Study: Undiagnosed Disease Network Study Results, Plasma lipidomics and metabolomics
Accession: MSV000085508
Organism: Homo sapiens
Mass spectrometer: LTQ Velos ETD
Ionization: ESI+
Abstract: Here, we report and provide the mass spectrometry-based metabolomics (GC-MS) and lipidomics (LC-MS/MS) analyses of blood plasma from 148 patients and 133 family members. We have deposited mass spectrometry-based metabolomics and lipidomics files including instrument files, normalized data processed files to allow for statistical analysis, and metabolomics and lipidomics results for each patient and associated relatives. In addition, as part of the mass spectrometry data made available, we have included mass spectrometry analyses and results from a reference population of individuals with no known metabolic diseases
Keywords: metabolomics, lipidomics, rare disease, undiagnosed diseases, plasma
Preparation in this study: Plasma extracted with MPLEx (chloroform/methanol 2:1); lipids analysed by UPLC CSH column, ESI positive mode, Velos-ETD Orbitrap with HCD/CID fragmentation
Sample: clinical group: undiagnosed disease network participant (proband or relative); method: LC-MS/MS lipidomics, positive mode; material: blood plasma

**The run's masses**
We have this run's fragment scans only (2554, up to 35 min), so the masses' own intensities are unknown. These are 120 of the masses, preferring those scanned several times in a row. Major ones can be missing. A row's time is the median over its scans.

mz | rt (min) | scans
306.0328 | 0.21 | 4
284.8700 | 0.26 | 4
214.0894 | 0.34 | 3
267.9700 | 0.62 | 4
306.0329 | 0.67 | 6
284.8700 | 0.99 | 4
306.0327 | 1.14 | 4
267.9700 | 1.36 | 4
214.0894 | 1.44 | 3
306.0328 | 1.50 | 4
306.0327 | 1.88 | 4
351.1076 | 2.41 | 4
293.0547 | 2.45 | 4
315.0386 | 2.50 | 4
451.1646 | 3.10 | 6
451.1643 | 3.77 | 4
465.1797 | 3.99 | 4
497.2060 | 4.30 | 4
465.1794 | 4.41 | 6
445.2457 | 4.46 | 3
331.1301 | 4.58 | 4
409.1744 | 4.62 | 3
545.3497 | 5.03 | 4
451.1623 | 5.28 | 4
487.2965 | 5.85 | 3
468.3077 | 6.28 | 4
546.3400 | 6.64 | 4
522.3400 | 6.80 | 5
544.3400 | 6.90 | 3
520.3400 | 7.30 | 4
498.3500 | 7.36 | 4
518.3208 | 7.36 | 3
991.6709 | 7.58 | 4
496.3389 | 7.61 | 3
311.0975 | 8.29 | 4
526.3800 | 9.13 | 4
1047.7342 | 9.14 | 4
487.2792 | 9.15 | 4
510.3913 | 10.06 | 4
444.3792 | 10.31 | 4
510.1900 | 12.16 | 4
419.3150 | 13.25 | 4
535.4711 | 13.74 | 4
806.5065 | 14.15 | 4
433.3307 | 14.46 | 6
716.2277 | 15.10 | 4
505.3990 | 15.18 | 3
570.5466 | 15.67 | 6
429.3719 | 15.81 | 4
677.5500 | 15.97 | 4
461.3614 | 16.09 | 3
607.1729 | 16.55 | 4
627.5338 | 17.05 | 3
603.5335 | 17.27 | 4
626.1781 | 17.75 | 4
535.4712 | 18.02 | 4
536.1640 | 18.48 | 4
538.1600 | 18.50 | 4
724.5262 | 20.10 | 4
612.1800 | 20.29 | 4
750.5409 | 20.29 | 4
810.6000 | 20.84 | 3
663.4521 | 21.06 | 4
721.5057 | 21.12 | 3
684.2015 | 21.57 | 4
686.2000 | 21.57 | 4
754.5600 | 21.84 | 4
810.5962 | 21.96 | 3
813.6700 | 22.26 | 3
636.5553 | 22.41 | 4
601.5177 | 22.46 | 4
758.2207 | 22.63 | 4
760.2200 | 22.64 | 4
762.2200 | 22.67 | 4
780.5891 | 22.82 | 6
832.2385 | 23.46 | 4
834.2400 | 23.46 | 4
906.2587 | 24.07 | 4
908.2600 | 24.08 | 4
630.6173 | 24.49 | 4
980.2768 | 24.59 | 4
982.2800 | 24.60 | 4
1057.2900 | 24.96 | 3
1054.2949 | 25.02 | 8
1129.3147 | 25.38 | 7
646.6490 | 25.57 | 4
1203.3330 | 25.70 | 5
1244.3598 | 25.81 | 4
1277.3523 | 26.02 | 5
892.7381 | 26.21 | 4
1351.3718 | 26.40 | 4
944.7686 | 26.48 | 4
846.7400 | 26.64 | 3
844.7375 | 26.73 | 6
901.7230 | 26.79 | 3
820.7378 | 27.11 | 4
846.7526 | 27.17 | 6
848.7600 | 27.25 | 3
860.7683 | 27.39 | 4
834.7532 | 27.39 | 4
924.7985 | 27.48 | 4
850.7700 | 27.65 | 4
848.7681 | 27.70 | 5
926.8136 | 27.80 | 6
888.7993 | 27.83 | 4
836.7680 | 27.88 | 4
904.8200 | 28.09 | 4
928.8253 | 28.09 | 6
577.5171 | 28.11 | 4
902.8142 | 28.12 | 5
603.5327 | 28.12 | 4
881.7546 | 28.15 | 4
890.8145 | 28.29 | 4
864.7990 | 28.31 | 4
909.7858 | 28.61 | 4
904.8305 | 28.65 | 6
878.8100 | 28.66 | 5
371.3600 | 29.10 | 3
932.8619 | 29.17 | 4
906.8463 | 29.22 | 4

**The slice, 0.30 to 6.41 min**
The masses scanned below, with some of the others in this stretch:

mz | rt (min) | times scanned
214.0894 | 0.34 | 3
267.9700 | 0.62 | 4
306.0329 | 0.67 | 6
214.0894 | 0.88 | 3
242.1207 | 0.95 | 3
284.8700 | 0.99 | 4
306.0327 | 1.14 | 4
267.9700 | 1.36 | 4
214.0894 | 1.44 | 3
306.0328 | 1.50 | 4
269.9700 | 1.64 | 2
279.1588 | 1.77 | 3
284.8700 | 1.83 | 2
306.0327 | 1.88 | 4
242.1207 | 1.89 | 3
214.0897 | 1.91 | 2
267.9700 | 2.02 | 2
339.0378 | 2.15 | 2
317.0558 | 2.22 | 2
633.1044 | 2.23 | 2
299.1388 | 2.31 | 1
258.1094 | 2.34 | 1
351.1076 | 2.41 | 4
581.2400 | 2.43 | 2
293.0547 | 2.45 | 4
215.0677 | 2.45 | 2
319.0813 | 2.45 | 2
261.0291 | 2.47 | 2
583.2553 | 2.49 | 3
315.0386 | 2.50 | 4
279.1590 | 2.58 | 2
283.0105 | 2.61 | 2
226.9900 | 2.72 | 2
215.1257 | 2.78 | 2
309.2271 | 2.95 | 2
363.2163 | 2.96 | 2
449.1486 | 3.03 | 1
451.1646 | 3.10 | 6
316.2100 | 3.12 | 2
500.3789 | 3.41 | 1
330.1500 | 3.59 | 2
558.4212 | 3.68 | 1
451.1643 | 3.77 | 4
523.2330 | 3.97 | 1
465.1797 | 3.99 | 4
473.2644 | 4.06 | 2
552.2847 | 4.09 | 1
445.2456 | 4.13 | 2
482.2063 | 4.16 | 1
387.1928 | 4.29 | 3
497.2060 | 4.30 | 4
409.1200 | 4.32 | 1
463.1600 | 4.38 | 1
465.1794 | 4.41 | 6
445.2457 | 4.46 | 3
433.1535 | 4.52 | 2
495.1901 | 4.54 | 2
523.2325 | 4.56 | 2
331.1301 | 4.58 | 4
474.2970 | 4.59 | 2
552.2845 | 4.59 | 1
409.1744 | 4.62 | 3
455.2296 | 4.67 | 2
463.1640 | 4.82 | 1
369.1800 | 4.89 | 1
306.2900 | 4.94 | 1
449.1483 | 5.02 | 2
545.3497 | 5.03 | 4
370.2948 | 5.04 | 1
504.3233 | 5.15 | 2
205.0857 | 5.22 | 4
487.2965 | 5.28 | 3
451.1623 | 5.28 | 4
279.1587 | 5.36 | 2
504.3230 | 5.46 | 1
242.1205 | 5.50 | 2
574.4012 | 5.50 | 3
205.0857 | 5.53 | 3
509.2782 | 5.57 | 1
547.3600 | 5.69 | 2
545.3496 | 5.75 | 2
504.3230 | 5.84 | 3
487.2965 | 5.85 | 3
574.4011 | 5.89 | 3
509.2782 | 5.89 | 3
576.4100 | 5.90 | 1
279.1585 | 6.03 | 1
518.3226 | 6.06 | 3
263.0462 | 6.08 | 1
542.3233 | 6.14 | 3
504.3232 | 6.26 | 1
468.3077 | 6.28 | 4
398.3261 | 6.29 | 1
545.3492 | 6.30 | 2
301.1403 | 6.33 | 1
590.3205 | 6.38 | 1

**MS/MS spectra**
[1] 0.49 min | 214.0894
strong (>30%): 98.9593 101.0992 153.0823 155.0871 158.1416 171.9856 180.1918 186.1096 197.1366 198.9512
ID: Ion formula probably C10H16NO2S+. This scan alone may not settle the call. Some main peaks are unassigned, so the spectrum may be mixed.

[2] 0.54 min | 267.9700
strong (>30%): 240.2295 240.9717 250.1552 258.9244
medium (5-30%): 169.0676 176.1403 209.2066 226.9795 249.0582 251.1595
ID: Reads as inorganic or metal-containing ion. This scan alone may not settle the call.

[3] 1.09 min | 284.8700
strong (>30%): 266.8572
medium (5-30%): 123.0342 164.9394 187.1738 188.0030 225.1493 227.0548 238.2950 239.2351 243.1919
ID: Reads as inorganic or metal-containing ion. This scan alone may not settle the call.

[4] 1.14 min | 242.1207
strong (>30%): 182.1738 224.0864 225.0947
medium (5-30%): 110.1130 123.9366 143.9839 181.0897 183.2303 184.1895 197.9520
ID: Ion formula probably C12H20NO2S+. This scan alone may not settle the call.
Assigned peaks: 224.0864 C12H16O2S+•; 225.0947 C12H17O2S+ loss of NH3

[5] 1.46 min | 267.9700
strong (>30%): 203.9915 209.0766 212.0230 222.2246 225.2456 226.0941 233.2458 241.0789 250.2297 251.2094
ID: Reads as inorganic or metal-containing ion. This scan alone may not settle the call.

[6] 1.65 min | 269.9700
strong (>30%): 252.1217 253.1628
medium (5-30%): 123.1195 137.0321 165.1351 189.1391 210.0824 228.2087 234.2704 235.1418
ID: Reads as inorganic or metal-containing ion. This scan alone may not settle the call.

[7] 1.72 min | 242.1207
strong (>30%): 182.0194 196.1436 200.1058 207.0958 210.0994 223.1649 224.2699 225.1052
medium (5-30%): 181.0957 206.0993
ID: Ion formula probably C12H20NO2S+. This scan alone may not settle the call. Some main peaks are unassigned, so the spectrum may be mixed.

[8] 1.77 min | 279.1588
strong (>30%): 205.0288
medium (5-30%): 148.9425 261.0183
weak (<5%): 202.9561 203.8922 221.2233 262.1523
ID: Composition C16H23O4+; not identified further. This scan alone may not settle the call. Some main peaks are unassigned, so the spectrum may be mixed.

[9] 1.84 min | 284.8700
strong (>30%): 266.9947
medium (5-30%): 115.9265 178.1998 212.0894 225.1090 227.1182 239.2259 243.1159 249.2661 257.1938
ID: Reads as inorganic or metal-containing ion. This scan alone may not settle the call.

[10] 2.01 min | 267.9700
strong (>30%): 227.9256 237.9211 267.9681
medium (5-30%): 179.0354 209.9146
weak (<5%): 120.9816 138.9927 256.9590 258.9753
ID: Reads as inorganic or metal-containing ion.

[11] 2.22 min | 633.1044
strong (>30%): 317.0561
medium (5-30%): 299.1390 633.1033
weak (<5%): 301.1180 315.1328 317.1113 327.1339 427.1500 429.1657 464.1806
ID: The ion at 317.0561 would be the monomer if this is a proton-bound dimer. Formula candidates: C23H25N2O19+, score 0.17.

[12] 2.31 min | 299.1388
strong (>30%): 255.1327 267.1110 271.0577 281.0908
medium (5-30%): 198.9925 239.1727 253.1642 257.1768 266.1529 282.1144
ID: Ion formula probably C17H19N2O3+. This scan alone may not settle the call. Some main peaks are unassigned, so the spectrum may be mixed.

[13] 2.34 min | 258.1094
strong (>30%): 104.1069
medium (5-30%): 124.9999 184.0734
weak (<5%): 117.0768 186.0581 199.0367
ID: Formula candidates: C8H21NO6P+, score 0.60; C10H21KNO4+, score 0.09. Under C8H21NO6P+: fragment formulas: 184.0734 C5H15NO4P+, 124.9999 C2H6O4P+, 104.1069 C5H14NO+.

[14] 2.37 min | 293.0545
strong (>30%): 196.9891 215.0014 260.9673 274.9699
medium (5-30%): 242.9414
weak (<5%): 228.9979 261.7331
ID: Reads as inorganic or metal-containing ion. This scan alone may not settle the call.

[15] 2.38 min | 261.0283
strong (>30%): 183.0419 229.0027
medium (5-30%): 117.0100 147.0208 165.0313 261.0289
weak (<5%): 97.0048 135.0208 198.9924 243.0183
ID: Probably not a sample metabolite as such: calcium adduct ion, CaC8H13O7+.

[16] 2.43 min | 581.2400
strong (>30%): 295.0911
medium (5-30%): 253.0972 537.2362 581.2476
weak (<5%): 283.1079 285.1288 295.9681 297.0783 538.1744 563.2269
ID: Ion formula probably C33H33N4O6+. Class: Tetrapyrroles and derivatives. This scan alone may not settle the call.
Assigned peaks: 253.0972 C15H13N2O2+; 295.0911 C13H15N2O6+

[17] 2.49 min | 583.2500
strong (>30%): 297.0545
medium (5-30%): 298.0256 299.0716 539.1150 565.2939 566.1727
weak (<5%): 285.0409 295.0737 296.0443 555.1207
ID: Ion formula probably C30H40NaO10+. This scan alone may not settle the call.
Assigned peaks: 299.0716 C20H11O3+

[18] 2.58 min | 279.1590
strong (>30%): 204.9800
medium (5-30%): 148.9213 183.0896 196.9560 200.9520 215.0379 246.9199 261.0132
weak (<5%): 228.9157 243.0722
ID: Composition C16H23O4+; not identified further. This scan alone may not settle the call. Some main peaks are unassigned, so the spectrum may be mixed.

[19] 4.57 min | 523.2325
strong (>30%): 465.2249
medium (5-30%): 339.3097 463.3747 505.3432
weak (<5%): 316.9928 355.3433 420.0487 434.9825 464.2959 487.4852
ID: Ion formula probably C28H36NaO8+. This scan alone may not settle the call.

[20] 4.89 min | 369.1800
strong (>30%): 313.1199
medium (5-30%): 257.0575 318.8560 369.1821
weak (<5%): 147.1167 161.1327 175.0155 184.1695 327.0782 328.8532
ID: Ion formula probably C21H25N2O4+. This scan alone may not settle the call.

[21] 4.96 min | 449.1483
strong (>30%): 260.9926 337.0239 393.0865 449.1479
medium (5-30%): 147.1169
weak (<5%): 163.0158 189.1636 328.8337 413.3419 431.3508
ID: Losses from the precursor: C4H8 to 393.0865. By mass alone: 147.1169 C11H15+. Formula candidates: C20H25N4O6S+, score 0.39; C19H31O8P2+, score 0.38.

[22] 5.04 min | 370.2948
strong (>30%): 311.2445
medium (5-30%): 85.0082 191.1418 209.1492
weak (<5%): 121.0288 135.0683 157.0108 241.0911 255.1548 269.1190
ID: Ion formula probably C21H40NO4+.

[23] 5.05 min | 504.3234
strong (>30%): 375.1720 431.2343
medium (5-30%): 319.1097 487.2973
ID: Ion formula probably C29H47NO4P+.
Possible structures for C29H43O4P [M+NH4]+ (probability): CC(C)(C)c1cc2c(c(C(C)(C)C)c1)OP(=O)(O)Oc1c(cc(C(C)(C)C)cc1C(C)(C)C)C2: 0.47; something else: 0.53
Assigned peaks: 319.1097 C17H20O4P+ loss of C12H27N; 375.1720 C21H28O4P+ loss of C8H19N; 431.2343 C25H36O4P+ loss of C4H11N; 487.2973 C29H44O4P+ loss of NH3

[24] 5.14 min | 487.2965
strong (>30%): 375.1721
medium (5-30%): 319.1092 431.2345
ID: [M+H]+ of C29H43O4P; best candidate, uncertain: CC(C)(C)c1cc2c(c(C(C)(C)C)c1)OP(=O)(O)Oc1c(cc(C(C)(C)C)cc1C(C)(C)C)C2. Class: Organic phosphoric acids and derivatives.
Possible structures for C29H43O4P [M+H]+ (probability): CC(C)(C)c1cc2c(c(C(C)(C)C)c1)OP(=O)(O)Oc1c(cc(C(C)(C)C)cc1C(C)(C)C)C2: 0.53; CC(C)(C)c1ccc2c(C(C)(C)C)c1Cc1c(C(C)(C)C)ccc(c1C(C)(C)C)OP(=O)(O)O2: 0.04; COP1(=O)Oc2c(cc(C(C)(C)C)cc2C(C)(C)C)-c2cc(C(C)(C)C)cc(C(C)(C)C)c2O1: 0.04; CC(C)(C)c1cc2c(c(C(C)(C)C)c1)Cc1c(cc(C(C)(C)C)cc1C(C)(C)C)OP(=O)(O)O2: 0.04; something else: 0.35
Assigned peaks: 319.1092 C17H20O4P+ loss of C12H24; 375.1721 C21H28O4P+ loss of C8H16; 431.2345 C25H36O4P+ loss of C4H8

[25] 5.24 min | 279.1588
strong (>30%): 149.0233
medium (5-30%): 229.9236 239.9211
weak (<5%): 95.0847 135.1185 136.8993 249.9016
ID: Ion C16H23O4+, likely [M+H]+ of C16H22O4; structure open.
Assigned peaks: 149.0233 C8H5O3+ loss of C8H18O

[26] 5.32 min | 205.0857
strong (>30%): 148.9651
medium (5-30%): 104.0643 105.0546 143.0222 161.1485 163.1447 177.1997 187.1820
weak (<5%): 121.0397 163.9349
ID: Ion formula probably C12H13O3+. This scan alone may not settle the call. Some main peaks are unassigned, so the spectrum may be mixed.

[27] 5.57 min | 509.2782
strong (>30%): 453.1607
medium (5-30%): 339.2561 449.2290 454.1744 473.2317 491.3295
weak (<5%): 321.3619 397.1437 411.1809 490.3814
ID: Composition C29H43NaO4P+; not identified further. This ion alone may not settle the call.

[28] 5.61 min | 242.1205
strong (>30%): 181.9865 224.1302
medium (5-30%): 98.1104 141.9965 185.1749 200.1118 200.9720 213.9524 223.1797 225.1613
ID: Ion formula probably C12H20NO2S+. This scan alone may not settle the call. Some main peaks are unassigned, so the spectrum may be mixed.

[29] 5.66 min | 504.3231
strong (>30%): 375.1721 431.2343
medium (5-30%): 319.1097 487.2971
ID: Ion formula probably C29H47NO4P+.
Possible structures for C29H43O4P [M+NH4]+ (probability): CC(C)(C)c1cc2c(c(C(C)(C)C)c1)OP(=O)(O)Oc1c(cc(C(C)(C)C)cc1C(C)(C)C)C2: 0.47; something else: 0.53
Assigned peaks: 319.1097 C17H20O4P+ loss of C12H27N; 375.1721 C21H28O4P+ loss of C8H19N; 431.2343 C25H36O4P+ loss of C4H11N; 487.2971 C29H44O4P+ loss of NH3

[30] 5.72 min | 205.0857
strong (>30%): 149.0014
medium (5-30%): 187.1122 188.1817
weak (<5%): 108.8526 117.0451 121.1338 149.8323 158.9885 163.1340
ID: Ion formula probably C12H13O3+. This scan alone may not settle the call. Some main peaks are unassigned, so the spectrum may be mixed.

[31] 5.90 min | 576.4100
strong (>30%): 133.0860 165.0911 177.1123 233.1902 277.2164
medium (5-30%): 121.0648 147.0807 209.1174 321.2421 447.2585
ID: [M+NH4]+ of C30H54O9; best candidate, uncertain: Anapoe-X-114, CC(C)(C)CC(C)(C)c1ccc(OCCOCCOCCOCCOCCOCCOCCOCCO)cc1. Class: Benzene and substituted derivatives.
Possible structures for C30H54O9 [M+NH4]+ (probability): Anapoe-X-114, CC(C)(C)CC(C)(C)c1ccc(OCCOCCOCCOCCOCCOCCOCCOCCO)cc1: 0.61; something else: 0.39
Assigned peaks: 121.0648 C8H9O+; 133.0860 C6H13O3+; 147.0807 C10H11O+; 165.0911 C10H13O2+; 177.1123 C8H17O4+; 209.1174 C12H17O3+; 233.1902 C16H25O+; 277.2164 C18H29O2+; 447.2585 C22H39O9+ loss of C8H19N

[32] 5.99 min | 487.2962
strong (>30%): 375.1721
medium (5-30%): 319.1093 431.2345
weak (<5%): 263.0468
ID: [M+H]+ of C29H43O4P; best candidate, uncertain: CC(C)(C)c1cc2c(c(C(C)(C)C)c1)OP(=O)(O)Oc1c(cc(C(C)(C)C)cc1C(C)(C)C)C2. Class: Organic phosphoric acids and derivatives.
Possible structures for C29H43O4P [M+H]+ (probability): CC(C)(C)c1cc2c(c(C(C)(C)C)c1)OP(=O)(O)Oc1c(cc(C(C)(C)C)cc1C(C)(C)C)C2: 0.54; CC(C)(C)c1ccc2c(C(C)(C)C)c1Cc1c(C(C)(C)C)ccc(c1C(C)(C)C)OP(=O)(O)O2: 0.04; COP1(=O)Oc2c(cc(C(C)(C)C)cc2C(C)(C)C)-c2cc(C(C)(C)C)cc(C(C)(C)C)c2O1: 0.04; CC(C)(C)c1cc2c(c(C(C)(C)C)c1)Cc1c(cc(C(C)(C)C)cc1C(C)(C)C)OP(=O)(O)O2: 0.04; something else: 0.34
Assigned peaks: 319.1093 C17H20O4P+ loss of C12H24; 375.1721 C21H28O4P+ loss of C8H16; 431.2345 C25H36O4P+ loss of C4H8

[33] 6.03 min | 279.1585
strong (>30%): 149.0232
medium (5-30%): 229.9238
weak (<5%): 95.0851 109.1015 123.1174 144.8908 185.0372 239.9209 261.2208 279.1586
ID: Ion C16H23O4+, likely [M+H]+ of C16H22O4; structure open. Class: Benzene and substituted derivatives.
Assigned peaks: 149.0232 C8H5O3+ loss of C8H18O; 279.1586 C16H23O4+ precursor

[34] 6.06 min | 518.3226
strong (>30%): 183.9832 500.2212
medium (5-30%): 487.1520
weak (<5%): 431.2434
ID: Composition C26H49NO7P+; not identified further. This scan alone may not settle the call. Some main peaks are unassigned, so the spectrum may be mixed.

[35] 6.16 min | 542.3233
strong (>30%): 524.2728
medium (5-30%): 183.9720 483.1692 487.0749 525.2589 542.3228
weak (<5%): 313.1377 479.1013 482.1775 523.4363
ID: Composition C28H49NO7P+; not identified further. This scan alone may not settle the call. Some main peaks are unassigned, so the spectrum may be mixed.

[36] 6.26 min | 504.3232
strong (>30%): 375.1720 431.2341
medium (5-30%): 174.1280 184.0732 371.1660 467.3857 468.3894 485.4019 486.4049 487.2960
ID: [M+NH4]+ of C29H43O4P; best candidate, uncertain: CC(C)(C)c1cc2c(c(C(C)(C)C)c1)OP(=O)(O)Oc1c(cc(C(C)(C)C)cc1C(C)(C)C)C2. This scan alone may not settle the call.
Possible structures for C29H43O4P [M+NH4]+ (probability): CC(C)(C)c1cc2c(c(C(C)(C)C)c1)OP(=O)(O)Oc1c(cc(C(C)(C)C)cc1C(C)(C)C)C2: 0.59; something else: 0.41
Assigned peaks: 174.1280 C12H16N+; 184.0732 C5H15NO4P+; 375.1720 C21H28O4P+ loss of C8H19N; 431.2341 C25H36O4P+ loss of C4H11N; 487.2960 C29H44O4P+ loss of NH3

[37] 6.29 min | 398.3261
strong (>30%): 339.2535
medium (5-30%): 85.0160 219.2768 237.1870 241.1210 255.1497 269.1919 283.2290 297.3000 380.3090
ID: Ion formula probably C23H44NO4+. Class: Fatty Acyls.
Assigned peaks: 283.2290 C20H29N+•; 339.2535 C20H35O4+ loss of C3H9N

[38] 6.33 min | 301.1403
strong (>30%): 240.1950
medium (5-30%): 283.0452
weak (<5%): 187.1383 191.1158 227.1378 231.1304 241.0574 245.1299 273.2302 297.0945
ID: Composition C16H22NaO4+; not identified further. This ion alone may not settle the call. Some main peaks are unassigned, so the spectrum may be mixed.

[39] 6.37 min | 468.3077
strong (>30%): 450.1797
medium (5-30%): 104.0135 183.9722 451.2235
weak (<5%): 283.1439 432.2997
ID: Ion formula probably C22H47NO7P+. Some main peaks are unassigned, so the spectrum may be mixed.

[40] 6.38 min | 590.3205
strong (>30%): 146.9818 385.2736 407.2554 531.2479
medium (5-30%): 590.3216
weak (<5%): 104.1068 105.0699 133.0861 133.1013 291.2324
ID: Probably LPC 22:6, C30H50NO7P, as [M+Na]+.
Assigned peaks: 146.9818 C2H5NaO4P+; 385.2736 C25H37O3+; 531.2479 C27H41NaO7P+ loss of C3H9N; 590.3216 C30H50NNaO7P+ precursor

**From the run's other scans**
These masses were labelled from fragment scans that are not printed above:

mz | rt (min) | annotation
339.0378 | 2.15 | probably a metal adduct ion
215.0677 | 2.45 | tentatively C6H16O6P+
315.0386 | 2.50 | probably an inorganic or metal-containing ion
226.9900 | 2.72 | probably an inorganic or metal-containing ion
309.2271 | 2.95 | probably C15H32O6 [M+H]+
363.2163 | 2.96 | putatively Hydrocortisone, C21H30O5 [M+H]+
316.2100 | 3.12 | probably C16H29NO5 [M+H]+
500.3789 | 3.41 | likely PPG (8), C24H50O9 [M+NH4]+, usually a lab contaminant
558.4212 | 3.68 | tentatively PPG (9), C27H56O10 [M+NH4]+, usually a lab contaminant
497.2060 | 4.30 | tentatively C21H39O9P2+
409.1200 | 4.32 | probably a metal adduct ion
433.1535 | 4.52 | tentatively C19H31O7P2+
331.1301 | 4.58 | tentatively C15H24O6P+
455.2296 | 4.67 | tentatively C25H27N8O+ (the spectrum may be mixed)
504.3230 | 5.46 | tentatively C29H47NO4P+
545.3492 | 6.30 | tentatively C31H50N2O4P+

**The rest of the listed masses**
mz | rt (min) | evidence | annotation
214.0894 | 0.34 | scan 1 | tentatively C10H16NO2S+ (the spectrum may be mixed)
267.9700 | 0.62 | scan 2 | probably an inorganic or metal-containing ion
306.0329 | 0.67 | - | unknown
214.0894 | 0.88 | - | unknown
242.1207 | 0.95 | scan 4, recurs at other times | tentatively C12H20NO2S+ (perhaps background, or a peak's tail)
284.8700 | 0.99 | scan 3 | probably an inorganic or metal-containing ion
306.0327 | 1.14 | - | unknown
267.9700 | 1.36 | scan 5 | probably an inorganic or metal-containing ion
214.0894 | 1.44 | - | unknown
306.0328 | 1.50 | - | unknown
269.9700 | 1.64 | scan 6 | probably an inorganic or metal-containing ion
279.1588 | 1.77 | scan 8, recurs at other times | probably C16H23O4+ (the spectrum may be mixed) (perhaps background, or a peak's tail)
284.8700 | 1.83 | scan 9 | probably an inorganic or metal-containing ion
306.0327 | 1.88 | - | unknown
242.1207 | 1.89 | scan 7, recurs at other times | tentatively C12H20NO2S+ (the spectrum may be mixed) (perhaps background, or a peak's tail)
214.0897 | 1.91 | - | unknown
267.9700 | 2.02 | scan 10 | probably an inorganic or metal-containing ion
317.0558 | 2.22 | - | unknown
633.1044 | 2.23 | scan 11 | unknown
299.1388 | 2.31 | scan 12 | tentatively C17H19N2O3+ (the spectrum may be mixed)
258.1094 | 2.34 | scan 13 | unknown
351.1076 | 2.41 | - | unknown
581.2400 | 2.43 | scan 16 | tentatively C33H33N4O6+
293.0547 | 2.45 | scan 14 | probably an inorganic or metal-containing ion
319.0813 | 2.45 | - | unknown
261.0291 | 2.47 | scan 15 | probably a calcium adduct ion
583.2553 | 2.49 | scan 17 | tentatively C30H40NaO10+
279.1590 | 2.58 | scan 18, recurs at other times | probably C16H23O4+ (the spectrum may be mixed) (perhaps background, or a peak's tail)
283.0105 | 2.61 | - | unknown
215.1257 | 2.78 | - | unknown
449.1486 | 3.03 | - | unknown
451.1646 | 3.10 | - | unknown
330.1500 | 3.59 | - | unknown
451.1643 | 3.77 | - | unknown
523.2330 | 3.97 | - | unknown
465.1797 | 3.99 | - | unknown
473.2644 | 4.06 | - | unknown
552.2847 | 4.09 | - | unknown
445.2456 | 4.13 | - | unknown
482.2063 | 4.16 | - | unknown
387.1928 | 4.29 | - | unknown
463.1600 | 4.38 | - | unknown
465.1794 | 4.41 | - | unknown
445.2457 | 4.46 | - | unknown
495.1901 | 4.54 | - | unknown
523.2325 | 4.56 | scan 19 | tentatively C28H36NaO8+
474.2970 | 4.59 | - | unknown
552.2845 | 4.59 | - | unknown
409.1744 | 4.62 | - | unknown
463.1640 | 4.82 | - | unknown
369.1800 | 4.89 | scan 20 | tentatively C21H25N2O4+
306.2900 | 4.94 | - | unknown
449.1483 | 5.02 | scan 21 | unknown
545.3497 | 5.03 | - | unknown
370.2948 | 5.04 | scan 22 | tentatively C21H40NO4+
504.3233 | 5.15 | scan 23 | tentatively C29H47NO4P+
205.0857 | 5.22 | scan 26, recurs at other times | tentatively C12H13O3+ (the spectrum may be mixed) (perhaps background, or a peak's tail)
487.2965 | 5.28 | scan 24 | tentatively CC(C)(C)c1cc2c(c(C(C)(C)C)c1)OP(=O)(O)Oc1c(cc(C(C)(C)C)cc1C(C)(C)C)C2, C29H43O4P [M+H]+, usually a lab contaminant
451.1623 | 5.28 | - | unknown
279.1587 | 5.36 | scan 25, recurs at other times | probably C16H22O4 [M+H]+ (perhaps background, or a peak's tail)
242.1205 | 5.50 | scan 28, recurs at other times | tentatively C12H20NO2S+ (the spectrum may be mixed) (perhaps background, or a peak's tail)
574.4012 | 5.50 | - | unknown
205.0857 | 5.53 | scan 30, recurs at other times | tentatively C12H13O3+ (the spectrum may be mixed) (perhaps background, or a peak's tail)
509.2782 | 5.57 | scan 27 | probably C29H43NaO4P+
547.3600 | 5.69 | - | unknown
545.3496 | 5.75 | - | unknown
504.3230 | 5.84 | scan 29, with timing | probably [M+NH4]+ of the molecule that gives 487.2965 (C29H43O4P), usually a lab contaminant
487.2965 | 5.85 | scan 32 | tentatively CC(C)(C)c1cc2c(c(C(C)(C)C)c1)OP(=O)(O)Oc1c(cc(C(C)(C)C)cc1C(C)(C)C)C2, C29H43O4P [M+H]+, usually a lab contaminant
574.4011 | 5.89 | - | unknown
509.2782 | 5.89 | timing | probably [M+Na]+ of the molecule that gives 487.2965 (C29H43O4P), usually a lab contaminant
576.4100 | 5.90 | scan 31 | tentatively Anapoe-X-114, C30H54O9 [M+NH4]+, usually a lab contaminant
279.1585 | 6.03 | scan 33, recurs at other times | probably C16H22O4 [M+H]+ (perhaps background, or a peak's tail)
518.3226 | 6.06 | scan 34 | probably C26H49NO7P+ (the spectrum may be mixed)
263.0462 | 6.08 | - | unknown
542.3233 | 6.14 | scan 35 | probably C28H49NO7P+ (the spectrum may be mixed)
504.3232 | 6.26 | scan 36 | tentatively CC(C)(C)c1cc2c(c(C(C)(C)C)c1)OP(=O)(O)Oc1c(cc(C(C)(C)C)cc1C(C)(C)C)C2, C29H43O4P [M+NH4]+, usually a lab contaminant
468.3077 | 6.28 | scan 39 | tentatively C22H47NO7P+ (the spectrum may be mixed)
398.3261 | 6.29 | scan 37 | tentatively C23H44NO4+
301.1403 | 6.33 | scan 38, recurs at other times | probably C16H22NaO4+ (the spectrum may be mixed) (perhaps background, or a peak's tail)
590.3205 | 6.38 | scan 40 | likely LPC 22:6, C30H50NO7P [M+Na]+

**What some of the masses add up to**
- At 5.85 min, 3 masses probably come from one molecule, tentatively CC(C)(C)c1cc2c(c(C(C)(C)C)c1)OP(=O)(O)Oc1c(cc(C(C)(C)C)cc1C(C)(C)C)C2 (C29H43O4P), usually a lab contaminant: 487.2965 [M+H]+, 509.2782 [M+Na]+ and 504.3230 [M+NH4]+.